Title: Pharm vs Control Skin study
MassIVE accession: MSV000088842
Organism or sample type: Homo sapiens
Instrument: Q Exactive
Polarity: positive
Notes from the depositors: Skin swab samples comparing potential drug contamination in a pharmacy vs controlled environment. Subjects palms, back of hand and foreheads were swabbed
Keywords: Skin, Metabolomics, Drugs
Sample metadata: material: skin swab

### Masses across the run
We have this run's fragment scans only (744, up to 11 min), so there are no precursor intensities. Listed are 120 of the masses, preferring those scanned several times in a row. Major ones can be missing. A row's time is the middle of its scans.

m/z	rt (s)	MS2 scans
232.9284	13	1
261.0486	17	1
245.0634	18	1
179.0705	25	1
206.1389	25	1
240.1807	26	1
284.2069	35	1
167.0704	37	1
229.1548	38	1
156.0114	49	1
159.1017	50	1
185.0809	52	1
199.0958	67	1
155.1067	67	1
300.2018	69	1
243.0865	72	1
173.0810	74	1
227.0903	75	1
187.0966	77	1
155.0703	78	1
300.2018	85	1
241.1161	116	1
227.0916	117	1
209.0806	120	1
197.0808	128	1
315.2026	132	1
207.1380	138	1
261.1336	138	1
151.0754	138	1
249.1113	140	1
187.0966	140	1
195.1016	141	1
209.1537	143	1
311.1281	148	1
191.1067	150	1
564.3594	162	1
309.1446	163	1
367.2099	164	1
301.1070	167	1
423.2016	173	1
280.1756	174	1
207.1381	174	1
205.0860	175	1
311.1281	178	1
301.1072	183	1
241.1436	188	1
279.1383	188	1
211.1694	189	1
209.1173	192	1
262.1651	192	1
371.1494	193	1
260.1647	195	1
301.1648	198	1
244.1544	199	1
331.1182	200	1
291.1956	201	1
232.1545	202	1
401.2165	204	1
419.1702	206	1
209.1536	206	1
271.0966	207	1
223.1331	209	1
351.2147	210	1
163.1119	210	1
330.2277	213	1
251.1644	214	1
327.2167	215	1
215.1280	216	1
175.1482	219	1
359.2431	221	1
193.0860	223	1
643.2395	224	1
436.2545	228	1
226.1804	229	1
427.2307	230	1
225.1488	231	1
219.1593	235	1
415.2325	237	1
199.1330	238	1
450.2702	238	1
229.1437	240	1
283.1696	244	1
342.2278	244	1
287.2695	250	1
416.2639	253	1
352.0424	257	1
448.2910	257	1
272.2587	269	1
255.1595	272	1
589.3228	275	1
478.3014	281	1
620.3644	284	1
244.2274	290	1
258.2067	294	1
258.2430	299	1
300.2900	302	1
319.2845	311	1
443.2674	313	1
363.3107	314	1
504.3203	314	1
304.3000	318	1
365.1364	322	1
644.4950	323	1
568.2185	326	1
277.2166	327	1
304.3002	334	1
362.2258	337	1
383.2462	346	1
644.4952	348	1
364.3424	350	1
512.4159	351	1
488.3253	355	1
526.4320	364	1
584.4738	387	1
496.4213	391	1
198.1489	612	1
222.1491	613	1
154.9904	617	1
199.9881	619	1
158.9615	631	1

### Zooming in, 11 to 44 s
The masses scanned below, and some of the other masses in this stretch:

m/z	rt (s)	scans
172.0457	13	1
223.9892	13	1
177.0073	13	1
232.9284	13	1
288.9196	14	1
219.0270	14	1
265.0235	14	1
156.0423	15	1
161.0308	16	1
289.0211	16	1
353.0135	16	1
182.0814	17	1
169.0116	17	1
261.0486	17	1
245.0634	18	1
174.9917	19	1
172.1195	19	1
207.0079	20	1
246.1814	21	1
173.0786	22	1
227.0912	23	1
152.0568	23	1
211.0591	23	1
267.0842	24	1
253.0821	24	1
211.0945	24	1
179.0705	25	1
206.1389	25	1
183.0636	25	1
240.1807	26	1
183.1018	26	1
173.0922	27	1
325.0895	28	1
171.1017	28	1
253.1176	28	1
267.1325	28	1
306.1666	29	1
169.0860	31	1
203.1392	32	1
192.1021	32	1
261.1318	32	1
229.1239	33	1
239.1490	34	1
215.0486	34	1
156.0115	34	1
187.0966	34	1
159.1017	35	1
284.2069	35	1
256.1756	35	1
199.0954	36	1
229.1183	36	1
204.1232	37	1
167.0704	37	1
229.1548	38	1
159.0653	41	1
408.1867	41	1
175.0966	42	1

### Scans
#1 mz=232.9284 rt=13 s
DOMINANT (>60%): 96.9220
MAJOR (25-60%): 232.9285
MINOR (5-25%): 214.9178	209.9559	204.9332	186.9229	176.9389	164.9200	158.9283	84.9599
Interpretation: Reads as inorganic or metal-containing ion. Confidence 0.80.

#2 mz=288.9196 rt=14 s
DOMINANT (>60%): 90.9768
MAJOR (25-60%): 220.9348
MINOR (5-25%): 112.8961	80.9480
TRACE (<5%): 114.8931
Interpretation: Reads as inorganic or metal-containing ion. Confidence 0.80.

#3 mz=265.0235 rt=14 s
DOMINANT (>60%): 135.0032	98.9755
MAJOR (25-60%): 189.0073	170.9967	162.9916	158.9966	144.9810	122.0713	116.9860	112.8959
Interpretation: Reads as calcium adduct ion (CaC7H13O8+). This scan alone may not settle the call. Confidence 0.95.

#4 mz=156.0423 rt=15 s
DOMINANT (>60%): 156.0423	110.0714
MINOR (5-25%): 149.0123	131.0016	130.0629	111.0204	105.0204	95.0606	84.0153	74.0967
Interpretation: Neutral losses: CH3NO to 111.0204.

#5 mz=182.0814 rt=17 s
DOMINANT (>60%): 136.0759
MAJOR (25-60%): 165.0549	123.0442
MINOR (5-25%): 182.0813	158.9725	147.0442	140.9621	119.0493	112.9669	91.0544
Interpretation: Putatively Tyrosine (C9H11NO3, [M+H]+): NC(Cc1ccc(O)cc1)C(=O)O. Compound class: Organic acids and derivatives > Carboxylic acids and derivatives.
Peaks: m/z 91.0544 C7H7+ (C2H5NO3 lost); m/z 119.0493 C8H7O+ (CH5NO2 lost); m/z 123.0442 C7H7O2+ (C2H5NO lost); m/z 136.0759 C8H10NO+ (CH2O2 lost); m/z 147.0442 C9H7O2+ (H2O + NH3 lost); m/z 165.0549 C9H9O3+ (NH3 lost); m/z 182.0813 C9H12NO3+ (precursor)

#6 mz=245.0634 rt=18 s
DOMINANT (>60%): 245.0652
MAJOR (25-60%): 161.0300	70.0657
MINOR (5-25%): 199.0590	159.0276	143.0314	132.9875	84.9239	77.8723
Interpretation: Neutral losses: CH2O2 to 199.0590. Small ions: 70.0657 C4H8N+. Often a marker: 70.0657 (proline immonium); isomers are possible.

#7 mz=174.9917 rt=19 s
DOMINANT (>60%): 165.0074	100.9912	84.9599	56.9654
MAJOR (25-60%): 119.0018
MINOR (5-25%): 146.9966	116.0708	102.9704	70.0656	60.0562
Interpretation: Reads as calcium adduct ion (CaC4H7O5+). Confidence 0.93.

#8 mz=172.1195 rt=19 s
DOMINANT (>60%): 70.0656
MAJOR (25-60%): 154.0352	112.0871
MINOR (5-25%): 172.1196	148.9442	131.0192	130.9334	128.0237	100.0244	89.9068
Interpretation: Best ion formula, uncertain: C6H14N5O+. Confidence 0.83.
Peaks: m/z 70.0656 C4H8N+ (C2H6N4O lost); m/z 112.0871 C5H10N3+ (CH4N2O lost); m/z 172.1196 C6H14N5O+ (precursor)
Chance of each structure for C6H13N5O [M+H]+: N=C(N)NCCCC(=N)C(N)=O (in silico), p=5%; Moroxydine, N=C(N=C(N)N)N1CCOCC1, p=4%; NC(N)=NCCCC(N)N=C=O (in silico), p=3%; other, p=88%

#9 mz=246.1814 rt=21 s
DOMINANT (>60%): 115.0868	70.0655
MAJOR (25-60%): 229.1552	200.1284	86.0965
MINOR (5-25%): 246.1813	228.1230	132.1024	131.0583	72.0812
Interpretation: C11H24N3O3+; most likely C11H23N3O3 as [M+H]+. No structure assigned. Confidence 0.99. Likely class: Carboxylic acids and derivatives.
Peaks: m/z 70.0655 C4H8N+ (C7H16N2O3 lost); m/z 72.0812 C4H10N+ (C7H14N2O3 lost); m/z 86.0965 C5H12N+ (C6H12N2O3 lost); m/z 115.0868 C5H11N2O+ (C6H13NO2 lost); m/z 132.1024 C6H14NO2+ (C5H10N2O lost); m/z 200.1284 C10H18NO3+ (CH6N2 lost); m/z 229.1552 C11H21N2O3+ (NH3 lost); m/z 246.1813 C11H24N3O3+ (precursor)
Chance of each structure for C11H23N3O3 [M+H]+: 2-[[(2R)-2,5-diaminopentanoyl]amino]-4-methylpentanoic acid, CC(C)CC(NC(=O)C(N)CCCN)C(=O)O (in silico), p=12%; 2-[[(2S)-2,5-diaminopentanoyl]amino]-3-methylpentanoic acid, CCC(C)C(NC(=O)C(N)CCCN)C(=O)O (in silico), p=7%; other, p=81%

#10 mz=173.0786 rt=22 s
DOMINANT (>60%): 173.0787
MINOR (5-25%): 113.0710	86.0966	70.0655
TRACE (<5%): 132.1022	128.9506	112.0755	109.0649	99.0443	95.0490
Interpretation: Small ions: 113.0710 C5H9N2O+, 99.0443 C5H7O2+, 70.0655 C4H8N+. Often a marker: 70.0655 (proline immonium); isomers are possible.

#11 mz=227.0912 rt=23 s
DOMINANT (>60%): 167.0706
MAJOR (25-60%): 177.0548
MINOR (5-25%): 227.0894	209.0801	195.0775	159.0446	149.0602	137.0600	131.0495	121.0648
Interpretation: C11H15O5+; most likely C11H14O5 as [M+H]+. No structure assigned. Confidence 0.97.
Peaks: m/z 121.0648 C8H9O+ (C3H6O4 lost); m/z 131.0495 C9H7O+; m/z 137.0600 C8H9O2+ (C3H6O3 lost); m/z 149.0602 C9H9O2+ (C2H6O3 lost); m/z 159.0446 C10H7O2+; m/z 167.0706 C9H11O3+ (C2H4O2 lost); m/z 177.0548 C10H9O3+; m/z 209.0801 C11H13O4+ (H2O lost); m/z 227.0894 C11H15O5+ (precursor)

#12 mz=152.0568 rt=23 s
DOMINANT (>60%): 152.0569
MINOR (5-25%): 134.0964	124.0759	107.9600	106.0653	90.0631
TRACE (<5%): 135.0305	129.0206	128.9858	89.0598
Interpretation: Composition C5H6N5O+; not identified further.

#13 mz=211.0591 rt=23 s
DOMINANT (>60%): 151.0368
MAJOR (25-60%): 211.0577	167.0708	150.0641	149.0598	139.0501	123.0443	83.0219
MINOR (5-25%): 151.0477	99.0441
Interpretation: Neutral losses: C2H4O2 to 151.0368. Small ions: 167.0708 C9H11O3+, 139.0501 C6H7N2O2+, 123.0443 C7H7O2+, 99.0441 C5H7O2+.

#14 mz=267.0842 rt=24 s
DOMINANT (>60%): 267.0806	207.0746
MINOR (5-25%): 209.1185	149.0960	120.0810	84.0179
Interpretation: Small ions: 120.0810 C8H10N+. Often a marker: 120.0810 (phenylalanine immonium); isomers are possible.

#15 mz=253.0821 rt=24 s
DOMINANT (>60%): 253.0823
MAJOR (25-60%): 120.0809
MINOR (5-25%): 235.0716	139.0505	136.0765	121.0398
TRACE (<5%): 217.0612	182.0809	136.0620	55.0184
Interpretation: C11H13N2O5+; most likely C11H12N2O5 as [M+H]+. No structure assigned. Confidence 0.95. Likely class: Pyridines and derivatives.
Peaks: m/z 55.0184 C3H3O+ (C8H10N2O4 lost); m/z 120.0809 C8H10N+ (C3H3NO5 lost); m/z 121.0398 C6H5N2O+ (C5H8O4 lost); m/z 136.0765 C8H10NO+ (C3H3NO4 lost); m/z 139.0505 C6H7N2O2+ (C5H6O3 lost); m/z 182.0809 C9H12NO3+ (C2HNO2 lost); m/z 217.0612 C11H9N2O3+ (2 H2O lost); m/z 235.0716 C11H11N2O4+ (H2O lost); m/z 253.0823 C11H13N2O5+ (precursor)
Chance of each structure for C11H12N2O5 [M+H]+: O=C(O)CCCC(=O)Nc1ncccc1C(=O)O (in silico), p=15%; other, p=85%

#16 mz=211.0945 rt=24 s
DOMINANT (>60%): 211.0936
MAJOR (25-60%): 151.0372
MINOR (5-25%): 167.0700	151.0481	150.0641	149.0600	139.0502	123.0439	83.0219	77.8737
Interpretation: Composition C9H16NaO4+; not identified further. Another ion of the same compound would help confirm this.

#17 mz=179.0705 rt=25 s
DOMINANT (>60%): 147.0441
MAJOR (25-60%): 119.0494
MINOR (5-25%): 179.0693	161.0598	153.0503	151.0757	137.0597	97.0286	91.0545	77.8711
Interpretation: Composition C10H11O3+; not identified further. Confidence 1.00.
Peaks: m/z 91.0545 C7H7+ (C3H4O3 lost); m/z 97.0286 C5H5O2+ (C5H6O lost); m/z 119.0494 C8H7O+ (C2H4O2 lost); m/z 137.0597 C8H9O2+ (C2H2O lost); m/z 147.0441 C9H7O2+ (CH4O lost); m/z 151.0757 C9H11O2+ (CO lost); m/z 161.0598 C10H9O2+ (H2O lost); m/z 179.0693 C10H11O3+ (precursor)

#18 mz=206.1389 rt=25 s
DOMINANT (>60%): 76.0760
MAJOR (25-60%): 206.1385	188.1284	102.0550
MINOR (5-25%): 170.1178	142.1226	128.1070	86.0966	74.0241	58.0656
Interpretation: Neutral formula C9H19NO4 ([M+H]+); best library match Dexpanthenol, SMILES CC(C)(CO)C(O)C(=O)NCCCO. Class: Lipids and lipid-like molecules > Fatty Acyls.
Peaks: m/z 58.0656 C3H8N+ (C6H12O4 lost); m/z 74.0241 C2H4NO2+ (C7H16O2 lost); m/z 76.0760 C3H10NO+ (C6H10O3 lost); m/z 102.0550 C4H8NO2+ (C5H12O2 lost); m/z 142.1226 C8H16NO+ (CH2O2 + H2O lost); m/z 170.1178 C9H16NO2+ (2 H2O lost); m/z 188.1284 C9H18NO3+ (H2O lost); m/z 206.1385 C9H20NO4+ (precursor)

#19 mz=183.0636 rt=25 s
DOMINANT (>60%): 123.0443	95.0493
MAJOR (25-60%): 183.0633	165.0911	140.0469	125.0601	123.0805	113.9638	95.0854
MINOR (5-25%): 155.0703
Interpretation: Small ions: 155.0703 C8H11O3+, 125.0601 C7H9O2+, 123.0805 C8H11O+, 123.0443 C7H7O2+, 95.0854 C7H11+, 95.0493 C6H7O+.

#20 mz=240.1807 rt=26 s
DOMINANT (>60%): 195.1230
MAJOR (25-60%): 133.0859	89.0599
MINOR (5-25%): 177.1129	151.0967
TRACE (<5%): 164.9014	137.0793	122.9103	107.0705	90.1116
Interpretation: [M+NH4]+ of C10H22O5, probably 3,6,9,12-Tetraoxatetradecan-1-ol, CCOCCOCCOCCOCCO. Confidence 0.72. Likely class: Organooxygen compounds.
Peaks: m/z 89.0599 C4H9O2+; m/z 107.0705 C4H11O3+ (C6H15NO2 lost); m/z 151.0967 C6H15O4+ (C4H11NO lost); m/z 177.1129 C8H17O4+; m/z 195.1230 C8H19O5+ (C2H7N lost)
Chance of each structure for C10H22O5 [M+NH4]+: 3,6,9,12-Tetraoxatetradecan-1-ol, CCOCCOCCOCCOCCO, p=72%; other, p=28%

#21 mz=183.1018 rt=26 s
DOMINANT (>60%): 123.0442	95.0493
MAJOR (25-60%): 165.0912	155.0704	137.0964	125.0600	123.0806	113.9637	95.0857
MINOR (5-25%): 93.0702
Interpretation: Composition C10H15O3+; not identified further. Confidence 1.00.
Peaks: m/z 93.0702 C7H9+ (C3H6O3 lost); m/z 95.0493 C6H7O+ (C4H8O2 lost); m/z 95.0857 C7H11+ (C3H4O3 lost); m/z 123.0442 C7H7O2+ (C3H8O lost); m/z 123.0806 C8H11O+ (C2H4O2 lost); m/z 125.0600 C7H9O2+ (C3H6O lost); m/z 137.0964 C9H13O+ (CH2O2 lost); m/z 155.0704 C8H11O3+ (C2H4 lost); m/z 165.0912 C10H13O2+ (H2O lost)

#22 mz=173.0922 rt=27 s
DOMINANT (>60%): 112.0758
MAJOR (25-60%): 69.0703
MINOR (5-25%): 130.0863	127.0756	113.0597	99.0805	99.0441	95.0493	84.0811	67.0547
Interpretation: C7H13N2O3+; most likely C7H12N2O3 as [M+H]+. No structure assigned. Confidence 0.73.
Peaks: m/z 67.0547 C5H7+ (C2H6N2O3 lost); m/z 69.0703 C5H9+ (C2H4N2O3 lost); m/z 84.0811 C5H10N+ (C2H3NO3 lost); m/z 95.0493 C6H7O+ (CH6N2O2 lost); m/z 99.0441 C5H7O2+ (C2H6N2O lost); m/z 99.0805 C6H11O+ (CH2N2O2 lost); m/z 112.0758 C6H10NO+ (CH3NO2 lost); m/z 113.0597 C6H9O2+ (CH4N2O lost); m/z 130.0863 C6H12NO2+ (HNCO lost)

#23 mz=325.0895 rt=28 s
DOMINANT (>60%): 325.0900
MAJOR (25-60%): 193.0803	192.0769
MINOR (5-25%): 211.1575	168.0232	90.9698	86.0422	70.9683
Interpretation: Composition C13H18NaO8+; not identified further. Another ion of the same compound would help confirm this.

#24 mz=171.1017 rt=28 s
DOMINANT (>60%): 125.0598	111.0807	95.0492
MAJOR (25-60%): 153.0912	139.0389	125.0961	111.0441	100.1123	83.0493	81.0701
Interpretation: Neutral losses: H2O to 153.0912, CH2O2 to 125.0961, C2H6O to 125.0598, C2H4O2 to 111.0807. Small ions: 153.0912 C9H13O2+, 125.0961 C8H13O+, 125.0598 C7H9O2+, 111.0807 C7H11O+, 111.0441 C6H7O2+, 95.0492 C6H7O+, 83.0493 C5H7O+, 81.0701 C6H9+.

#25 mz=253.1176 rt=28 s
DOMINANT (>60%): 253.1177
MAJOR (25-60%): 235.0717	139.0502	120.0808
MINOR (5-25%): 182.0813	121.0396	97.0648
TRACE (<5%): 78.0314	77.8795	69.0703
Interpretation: Best ion formula, uncertain: C12H17N2O4+. This scan alone may not settle the call. Confidence 0.54.
Peaks: m/z 69.0703 C5H9+ (C7H8N2O4 lost); m/z 97.0648 C6H9O+ (C6H8N2O3 lost); m/z 120.0808 C8H10N+ (C4H7NO4 lost); m/z 121.0396 C6H5N2O+ (C6H12O3 lost); m/z 139.0502 C6H7N2O2+ (C6H10O2 lost); m/z 182.0813 C9H12NO3+ (C3H5NO lost); m/z 253.1177 C12H17N2O4+ (precursor)

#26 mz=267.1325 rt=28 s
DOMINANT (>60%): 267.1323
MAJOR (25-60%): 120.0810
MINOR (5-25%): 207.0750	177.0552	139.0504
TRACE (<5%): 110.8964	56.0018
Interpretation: Small ions: 139.0504 C6H7N2O2+, 120.0810 C8H10N+. Often a marker: 120.0810 (phenylalanine immonium); isomers are possible.

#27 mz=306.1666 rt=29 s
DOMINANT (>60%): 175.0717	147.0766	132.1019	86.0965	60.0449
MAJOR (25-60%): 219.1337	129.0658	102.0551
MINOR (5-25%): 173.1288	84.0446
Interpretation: C12H24N3O6+; most likely C12H23N3O6 as [M+H]+. No structure assigned. Confidence 1.00. Likely class: Polypeptides.
Peaks: m/z 60.0449 C2H6NO+; m/z 84.0446 C4H6NO+; m/z 86.0965 C5H12N+; m/z 102.0551 C4H8NO2+; m/z 129.0658 C5H9N2O2+ (C7H15NO4 lost); m/z 132.1019 C6H14NO2+ (C6H10N2O4 lost); m/z 147.0766 C5H11N2O3+ (C7H13NO3 lost); m/z 173.1288 C8H17N2O2+ (C4H7NO4 lost); m/z 175.0717 C6H11N2O4+ (C6H13NO2 lost); m/z 219.1337 C9H19N2O4+ (C3H5NO2 lost)
Chance of each structure for C12H23N3O6 [M+H]+: Ser-Ser-Leu, CC(C)CC(NC(=O)C(CO)NC(=O)C(N)CO)C(=O)O, p=49%; Ser-Ser-Ile, CCC(C)C(NC(=O)C(CO)NC(=O)C(N)CO)C(=O)O, p=10%; other, p=41%

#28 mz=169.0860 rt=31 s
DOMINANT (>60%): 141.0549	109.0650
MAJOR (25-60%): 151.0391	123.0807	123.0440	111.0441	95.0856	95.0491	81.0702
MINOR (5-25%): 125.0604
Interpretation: Precursor ion composition C9H13O3+; no structure assigned.
Peaks: m/z 81.0702 C6H9+ (C3H4O3 lost); m/z 95.0491 C6H7O+ (C3H6O2 lost); m/z 95.0856 C7H11+ (C2H2O3 lost); m/z 109.0650 C7H9O+ (C2H4O2 lost); m/z 111.0441 C6H7O2+ (C3H6O lost); m/z 123.0440 C7H7O2+ (C2H6O lost); m/z 123.0807 C8H11O+ (CH2O2 lost); m/z 125.0604 C7H9O2+ (C2H4O lost); m/z 141.0549 C7H9O3+ (C2H4 lost)

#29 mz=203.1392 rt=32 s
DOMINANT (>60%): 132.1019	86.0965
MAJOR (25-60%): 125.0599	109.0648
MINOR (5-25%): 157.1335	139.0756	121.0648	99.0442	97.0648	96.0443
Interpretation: C9H19N2O3+; most likely C9H18N2O3 as [M+H]+. No structure assigned. Confidence 1.00. Likely class: Carboxylic acids and derivatives.
Peaks: m/z 86.0965 C5H12N+ (C4H7NO3 lost); m/z 96.0443 C5H6NO+; m/z 97.0648 C6H9O+ (C3H10N2O2 lost); m/z 99.0442 C5H7O2+ (C4H12N2O lost); m/z 109.0648 C7H9O+; m/z 121.0648 C8H9O+; m/z 125.0599 C7H9O2+; m/z 132.1019 C6H14NO2+ (C3H5NO lost); m/z 139.0756 C8H11O2+; m/z 157.1335 C8H17N2O+ (CH2O2 lost)
Chance of each structure for C9H18N2O3 [M+H]+: Ala-Leu, CC(C)CC(NC(=O)C(C)N)C(=O)O, p=46%; Ala-Ile, CCC(C)C(NC(=O)C(C)N)C(=O)O, p=21%; other, p=33%

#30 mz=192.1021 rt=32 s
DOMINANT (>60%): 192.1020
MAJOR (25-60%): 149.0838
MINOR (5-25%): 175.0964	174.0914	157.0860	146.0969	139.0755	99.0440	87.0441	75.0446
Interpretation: Composition C11H14NO2+; not identified further. Confidence 0.98.
Peaks: m/z 75.0446 C3H7O2+ (C8H7N lost); m/z 87.0441 C4H7O2+ (C7H7N lost); m/z 99.0440 C5H7O2+ (C6H7N lost); m/z 139.0755 C8H11O2+ (C3H3N lost); m/z 146.0969 C10H12N+ (CH2O2 lost); m/z 149.0838 C9H11NO+•; m/z 174.0914 C11H12NO+ (H2O lost); m/z 192.1020 C11H14NO2+ (precursor)

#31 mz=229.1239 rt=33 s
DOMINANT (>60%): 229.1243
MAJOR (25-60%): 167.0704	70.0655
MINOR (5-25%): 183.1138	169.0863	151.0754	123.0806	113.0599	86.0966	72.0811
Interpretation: Small ions: 123.0806 C8H11O+.

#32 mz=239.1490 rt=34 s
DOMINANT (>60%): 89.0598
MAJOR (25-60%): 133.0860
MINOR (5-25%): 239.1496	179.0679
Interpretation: Composition C10H23O6+; not identified further. Confidence 1.00. Likely class: Organooxygen compounds. Possibly formed in the source.
Peaks: m/z 89.0598 C4H9O2+ (C6H14O4 lost); m/z 133.0860 C6H13O3+ (C4H10O3 lost); m/z 239.1496 C10H23O6+ (precursor)

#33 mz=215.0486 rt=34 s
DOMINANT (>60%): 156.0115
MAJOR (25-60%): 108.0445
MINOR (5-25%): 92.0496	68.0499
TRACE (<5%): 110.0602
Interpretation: Putatively Sulfacetamide (C8H10N2O3S, [M+H]+): CC(=O)NS(=O)(=O)c1ccc(N)cc1 Stereochemistry is not determined. (Benzenoids / Benzene and substituted derivatives).
Peaks: m/z 68.0499 C4H6N+ (C4H5NO3S lost); m/z 92.0496 C6H6N+ (C2H5NO3S lost); m/z 108.0445 C6H6NO+ (C2H5NO2S lost); m/z 110.0602 C6H8NO+ (C2H3NO2S lost); m/z 156.0115 C6H6NO2S+ (C2H5NO lost)

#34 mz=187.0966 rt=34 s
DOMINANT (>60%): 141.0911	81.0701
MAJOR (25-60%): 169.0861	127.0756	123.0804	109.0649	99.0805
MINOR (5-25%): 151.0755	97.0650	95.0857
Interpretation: Composition C9H15O4+; not identified further. Confidence 1.00.
Peaks: m/z 81.0701 C6H9+ (C3H6O4 lost); m/z 95.0857 C7H11+ (C2H4O4 lost); m/z 97.0650 C6H9O+ (C3H6O3 lost); m/z 99.0805 C6H11O+ (C3H4O3 lost); m/z 109.0649 C7H9O+ (C2H6O3 lost); m/z 123.0804 C8H11O+ (CH2O2 + H2O lost); m/z 127.0756 C7H11O2+ (C2H4O2 lost); m/z 141.0911 C8H13O2+ (CH2O2 lost); m/z 151.0755 C9H11O2+ (2 H2O lost); m/z 169.0861 C9H13O3+ (H2O lost)

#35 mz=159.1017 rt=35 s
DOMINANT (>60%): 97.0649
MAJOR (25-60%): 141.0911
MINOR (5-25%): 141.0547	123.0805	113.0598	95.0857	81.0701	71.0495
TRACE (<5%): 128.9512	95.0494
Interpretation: C8H15O3+; most likely C8H14O3 as [M+H]+. No structure assigned. Confidence 0.87.
Peaks: m/z 71.0495 C4H7O+ (C4H8O2 lost); m/z 81.0701 C6H9+ (C2H6O3 lost); m/z 95.0494 C6H7O+; m/z 95.0857 C7H11+ (CH2O2 + H2O lost); m/z 97.0649 C6H9O+ (C2H6O2 lost); m/z 113.0598 C6H9O2+ (C2H6O lost); m/z 123.0805 C8H11O+ (2 H2O lost); m/z 141.0911 C8H13O2+ (H2O lost)
Chance of each structure for C8H14O3 [M+H]+: 7-keto-n-caprylic acid, CC(=O)CCCCCC(=O)O, p=10%; 3-(oxan-3-yl)propanoic acid, O=C(O)CCC1CCCOC1, p=6%; 2-(2,5-dimethyloxolan-3-yl)acetic acid, CC1CC(CC(=O)O)C(C)O1, p=4%; other, p=80%

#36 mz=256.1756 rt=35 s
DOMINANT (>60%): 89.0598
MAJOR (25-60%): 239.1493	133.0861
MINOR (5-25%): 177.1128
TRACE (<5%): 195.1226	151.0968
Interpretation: pentaethylene glycol, OCCOCCOCCOCCOCCO; C10H22O6, [M+NH4]+. No standard was run. Confidence 0.91. Likely class: Organooxygen compounds.
Peaks: m/z 89.0598 C4H9O2+; m/z 133.0861 C6H13O3+; m/z 177.1128 C8H17O4+; m/z 239.1493 C10H23O6+ (NH3 lost)
Chance of each structure for C10H22O6 [M+NH4]+: pentaethylene glycol, OCCOCCOCCOCCOCCO, p=91%; other, p=9%

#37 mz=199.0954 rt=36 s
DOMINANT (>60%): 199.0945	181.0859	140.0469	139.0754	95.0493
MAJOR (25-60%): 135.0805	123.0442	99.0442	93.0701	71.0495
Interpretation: Neutral losses: H2O to 181.0859, C2H4O2 to 139.0754, CH2O2 + H2O to 135.0805. Small ions: 135.0805 C9H11O+, 123.0442 C7H7O2+, 99.0442 C5H7O2+, 95.0493 C6H7O+, 93.0701 C7H9+, 71.0495 C4H7O+.

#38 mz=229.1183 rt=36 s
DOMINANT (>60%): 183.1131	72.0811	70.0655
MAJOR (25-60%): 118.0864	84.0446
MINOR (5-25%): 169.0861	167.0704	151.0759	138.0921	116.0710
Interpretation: C10H17N2O4+; most likely C10H16N2O4 as [M+H]+. No structure assigned. Confidence 0.96. Likely class: Carboxylic acids and derivatives.
Peaks: m/z 70.0655 C4H8N+ (C6H9NO4 lost); m/z 72.0811 C4H10N+ (C6H7NO4 lost); m/z 84.0446 C4H6NO+ (C6H11NO3 lost); m/z 116.0710 C5H10NO2+ (C5H7NO2 lost); m/z 118.0864 C5H12NO2+ (C5H5NO2 lost); m/z 138.0921 C8H12NO+ (C2H5NO3 lost); m/z 151.0759 C9H11O2+ (CH6N2O2 lost); m/z 167.0704 C9H11O3+ (CH6N2O lost); m/z 169.0861 C9H13O3+ (CH4N2O lost); m/z 183.1131 C9H15N2O2+ (CH2O2 lost)

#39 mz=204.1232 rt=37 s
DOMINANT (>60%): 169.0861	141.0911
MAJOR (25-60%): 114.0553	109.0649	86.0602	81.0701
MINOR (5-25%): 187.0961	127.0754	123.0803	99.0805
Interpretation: Composition C9H18NO4+; not identified further. Confidence 1.00.
Peaks: m/z 81.0701 C6H9+ (C3H9NO4 lost); m/z 99.0805 C6H11O+ (C3H7NO3 lost); m/z 109.0649 C7H9O+; m/z 123.0803 C8H11O+; m/z 127.0754 C7H11O2+ (C2H7NO2 lost); m/z 141.0911 C8H13O2+ (CH5NO2 lost); m/z 169.0861 C9H13O3+ (H2O + NH3 lost); m/z 187.0961 C9H15O4+ (NH3 lost)

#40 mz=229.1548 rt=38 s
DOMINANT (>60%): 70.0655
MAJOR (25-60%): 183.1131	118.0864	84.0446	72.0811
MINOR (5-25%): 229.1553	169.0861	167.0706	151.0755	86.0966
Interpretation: C11H21N2O3+; most likely C11H20N2O3 as [M+H]+. No structure assigned. Confidence 0.86. Likely class: Carboxylic acids and derivatives.
Peaks: m/z 70.0655 C4H8N+ (C7H13NO3 lost); m/z 72.0811 C4H10N+ (C7H11NO3 lost); m/z 84.0446 C4H6NO+ (C7H15NO2 lost); m/z 86.0966 C5H12N+ (C6H9NO3 lost); m/z 118.0864 C5H12NO2+ (C6H9NO lost); m/z 151.0755 C9H11O2+; m/z 169.0861 C9H13O3+ (C2H8N2 lost); m/z 183.1131 C9H15N2O2+ (C2H6O lost); m/z 229.1553 C11H21N2O3+ (precursor)

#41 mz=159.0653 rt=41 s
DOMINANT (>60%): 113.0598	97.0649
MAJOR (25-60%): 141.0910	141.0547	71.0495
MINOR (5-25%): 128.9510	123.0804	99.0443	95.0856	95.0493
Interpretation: Composition C7H11O4+; not identified further. Confidence 1.00.
Peaks: m/z 71.0495 C4H7O+ (C3H4O3 lost); m/z 95.0493 C6H7O+ (CH2O2 + H2O lost); m/z 97.0649 C6H9O+ (CH2O3 lost); m/z 99.0443 C5H7O2+ (C2H4O2 lost); m/z 113.0598 C6H9O2+ (CH2O2 lost); m/z 141.0547 C7H9O3+ (H2O lost)

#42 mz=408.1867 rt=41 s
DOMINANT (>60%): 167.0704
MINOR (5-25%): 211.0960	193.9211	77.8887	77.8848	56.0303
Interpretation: C17H30NO10+; most likely C17H26O10 as [M+NH4]+. No structure assigned. Confidence 0.72.
Peaks: m/z 167.0704 C9H11O3+; m/z 211.0960 C11H15O4+ (C6H15NO6 lost)
Chance of each structure for C17H26O10 [M+NH4]+: Todatriol glucoside, COc1cc(CC(O)COC2OC(CO)C(O)C(O)C2O)cc(O)c1OC, p=27%; COc1cc(CC(O)COC2OC(CO)C(O)C(O)C2O)cc(OC)c1O, p=6%; COc1c(O)ccc(CC(O)COC2OC(CO)C(O)C(O)C2O)c1OC, p=4%; other, p=63%

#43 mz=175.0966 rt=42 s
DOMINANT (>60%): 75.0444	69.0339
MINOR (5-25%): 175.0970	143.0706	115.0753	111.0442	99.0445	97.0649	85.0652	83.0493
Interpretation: Composition C8H15O4+; not identified further. Confidence 1.00.
Peaks: m/z 69.0339 C4H5O+ (C4H10O3 lost); m/z 75.0444 C3H7O2+ (C5H8O2 lost); m/z 83.0493 C5H7O+ (C3H8O3 lost); m/z 85.0652 C5H9O+ (C3H6O3 lost); m/z 97.0649 C6H9O+ (C2H6O3 lost); m/z 99.0445 C5H7O2+ (C3H8O2 lost); m/z 111.0442 C6H7O2+; m/z 115.0753 C6H11O2+ (C2H4O2 lost); m/z 143.0706 C7H11O3+ (CH4O lost); m/z 175.0970 C8H15O4+ (precursor)

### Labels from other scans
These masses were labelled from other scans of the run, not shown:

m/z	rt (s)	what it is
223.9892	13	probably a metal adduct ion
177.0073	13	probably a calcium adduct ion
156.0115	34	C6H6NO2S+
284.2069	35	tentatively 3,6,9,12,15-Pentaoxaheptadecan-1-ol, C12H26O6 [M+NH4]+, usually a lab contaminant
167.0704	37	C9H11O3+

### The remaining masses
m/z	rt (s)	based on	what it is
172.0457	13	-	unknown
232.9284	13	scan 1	probably an inorganic or metal-containing ion
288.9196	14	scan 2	probably an inorganic or metal-containing ion
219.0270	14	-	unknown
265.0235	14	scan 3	probably a calcium adduct ion
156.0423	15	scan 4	unknown
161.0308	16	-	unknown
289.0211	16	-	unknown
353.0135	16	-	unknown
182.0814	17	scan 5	putatively Tyrosine, C9H11NO3 [M+H]+
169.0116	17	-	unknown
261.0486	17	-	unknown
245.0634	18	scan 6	unknown
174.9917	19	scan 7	probably a calcium adduct ion
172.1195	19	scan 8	tentatively C6H14N5O+
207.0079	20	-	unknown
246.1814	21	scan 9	probably C11H23N3O3 [M+H]+
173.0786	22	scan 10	unknown
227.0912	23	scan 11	probably C11H14O5 [M+H]+
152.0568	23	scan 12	probably C5H6N5O+
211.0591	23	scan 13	unknown
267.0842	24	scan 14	unknown
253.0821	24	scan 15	probably C11H12N2O5 [M+H]+
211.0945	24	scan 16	probably C9H16NaO4+
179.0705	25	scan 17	C10H11O3+
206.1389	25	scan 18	putatively Dexpanthenol, C9H19NO4 [M+H]+
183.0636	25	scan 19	unknown
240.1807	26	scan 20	likely 3,6,9,12-Tetraoxatetradecan-1-ol, C10H22O5 [M+NH4]+, usually a lab contaminant
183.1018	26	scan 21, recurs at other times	C10H15O3+ (perhaps background, or a peak's tail)
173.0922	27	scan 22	probably C7H12N2O3 [M+H]+
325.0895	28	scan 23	probably C13H18NaO8+
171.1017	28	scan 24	unknown
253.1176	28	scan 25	tentatively C12H17N2O4+
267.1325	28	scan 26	unknown
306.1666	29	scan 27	probably C12H23N3O6 [M+H]+
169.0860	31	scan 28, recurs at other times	C9H13O3+ (perhaps background, or a peak's tail)
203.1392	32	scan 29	probably C9H18N2O3 [M+H]+
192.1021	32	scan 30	C11H14NO2+
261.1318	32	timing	probably [M+Na]+ of the molecule that gives 256.1756 (pentaethylene glycol), usually a lab contaminant
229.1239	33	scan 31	unknown
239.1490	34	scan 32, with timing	probably [M+H]+ of the molecule that gives 256.1756 (pentaethylene glycol), usually a lab contaminant
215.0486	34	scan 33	putatively Sulfacetamide, C8H10N2O3S [M+H]+
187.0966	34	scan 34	C9H15O4+
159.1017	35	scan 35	probably C8H14O3 [M+H]+
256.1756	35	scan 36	pentaethylene glycol, C10H22O6 [M+NH4]+, usually a lab contaminant
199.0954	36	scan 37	unknown
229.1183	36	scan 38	probably C10H16N2O4 [M+H]+
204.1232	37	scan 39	C9H18NO4+
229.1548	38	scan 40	probably C11H20N2O3 [M+H]+
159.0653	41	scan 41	C7H11O4+
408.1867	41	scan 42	probably C17H26O10 [M+NH4]+
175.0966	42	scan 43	C8H15O4+

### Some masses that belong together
- At 35 s, 3 masses probably come from one molecule, pentaethylene glycol (C10H22O6), usually a lab contaminant: 256.1756 [M+NH4]+, 239.1490 [M+H]+ and 261.1318 [M+Na]+.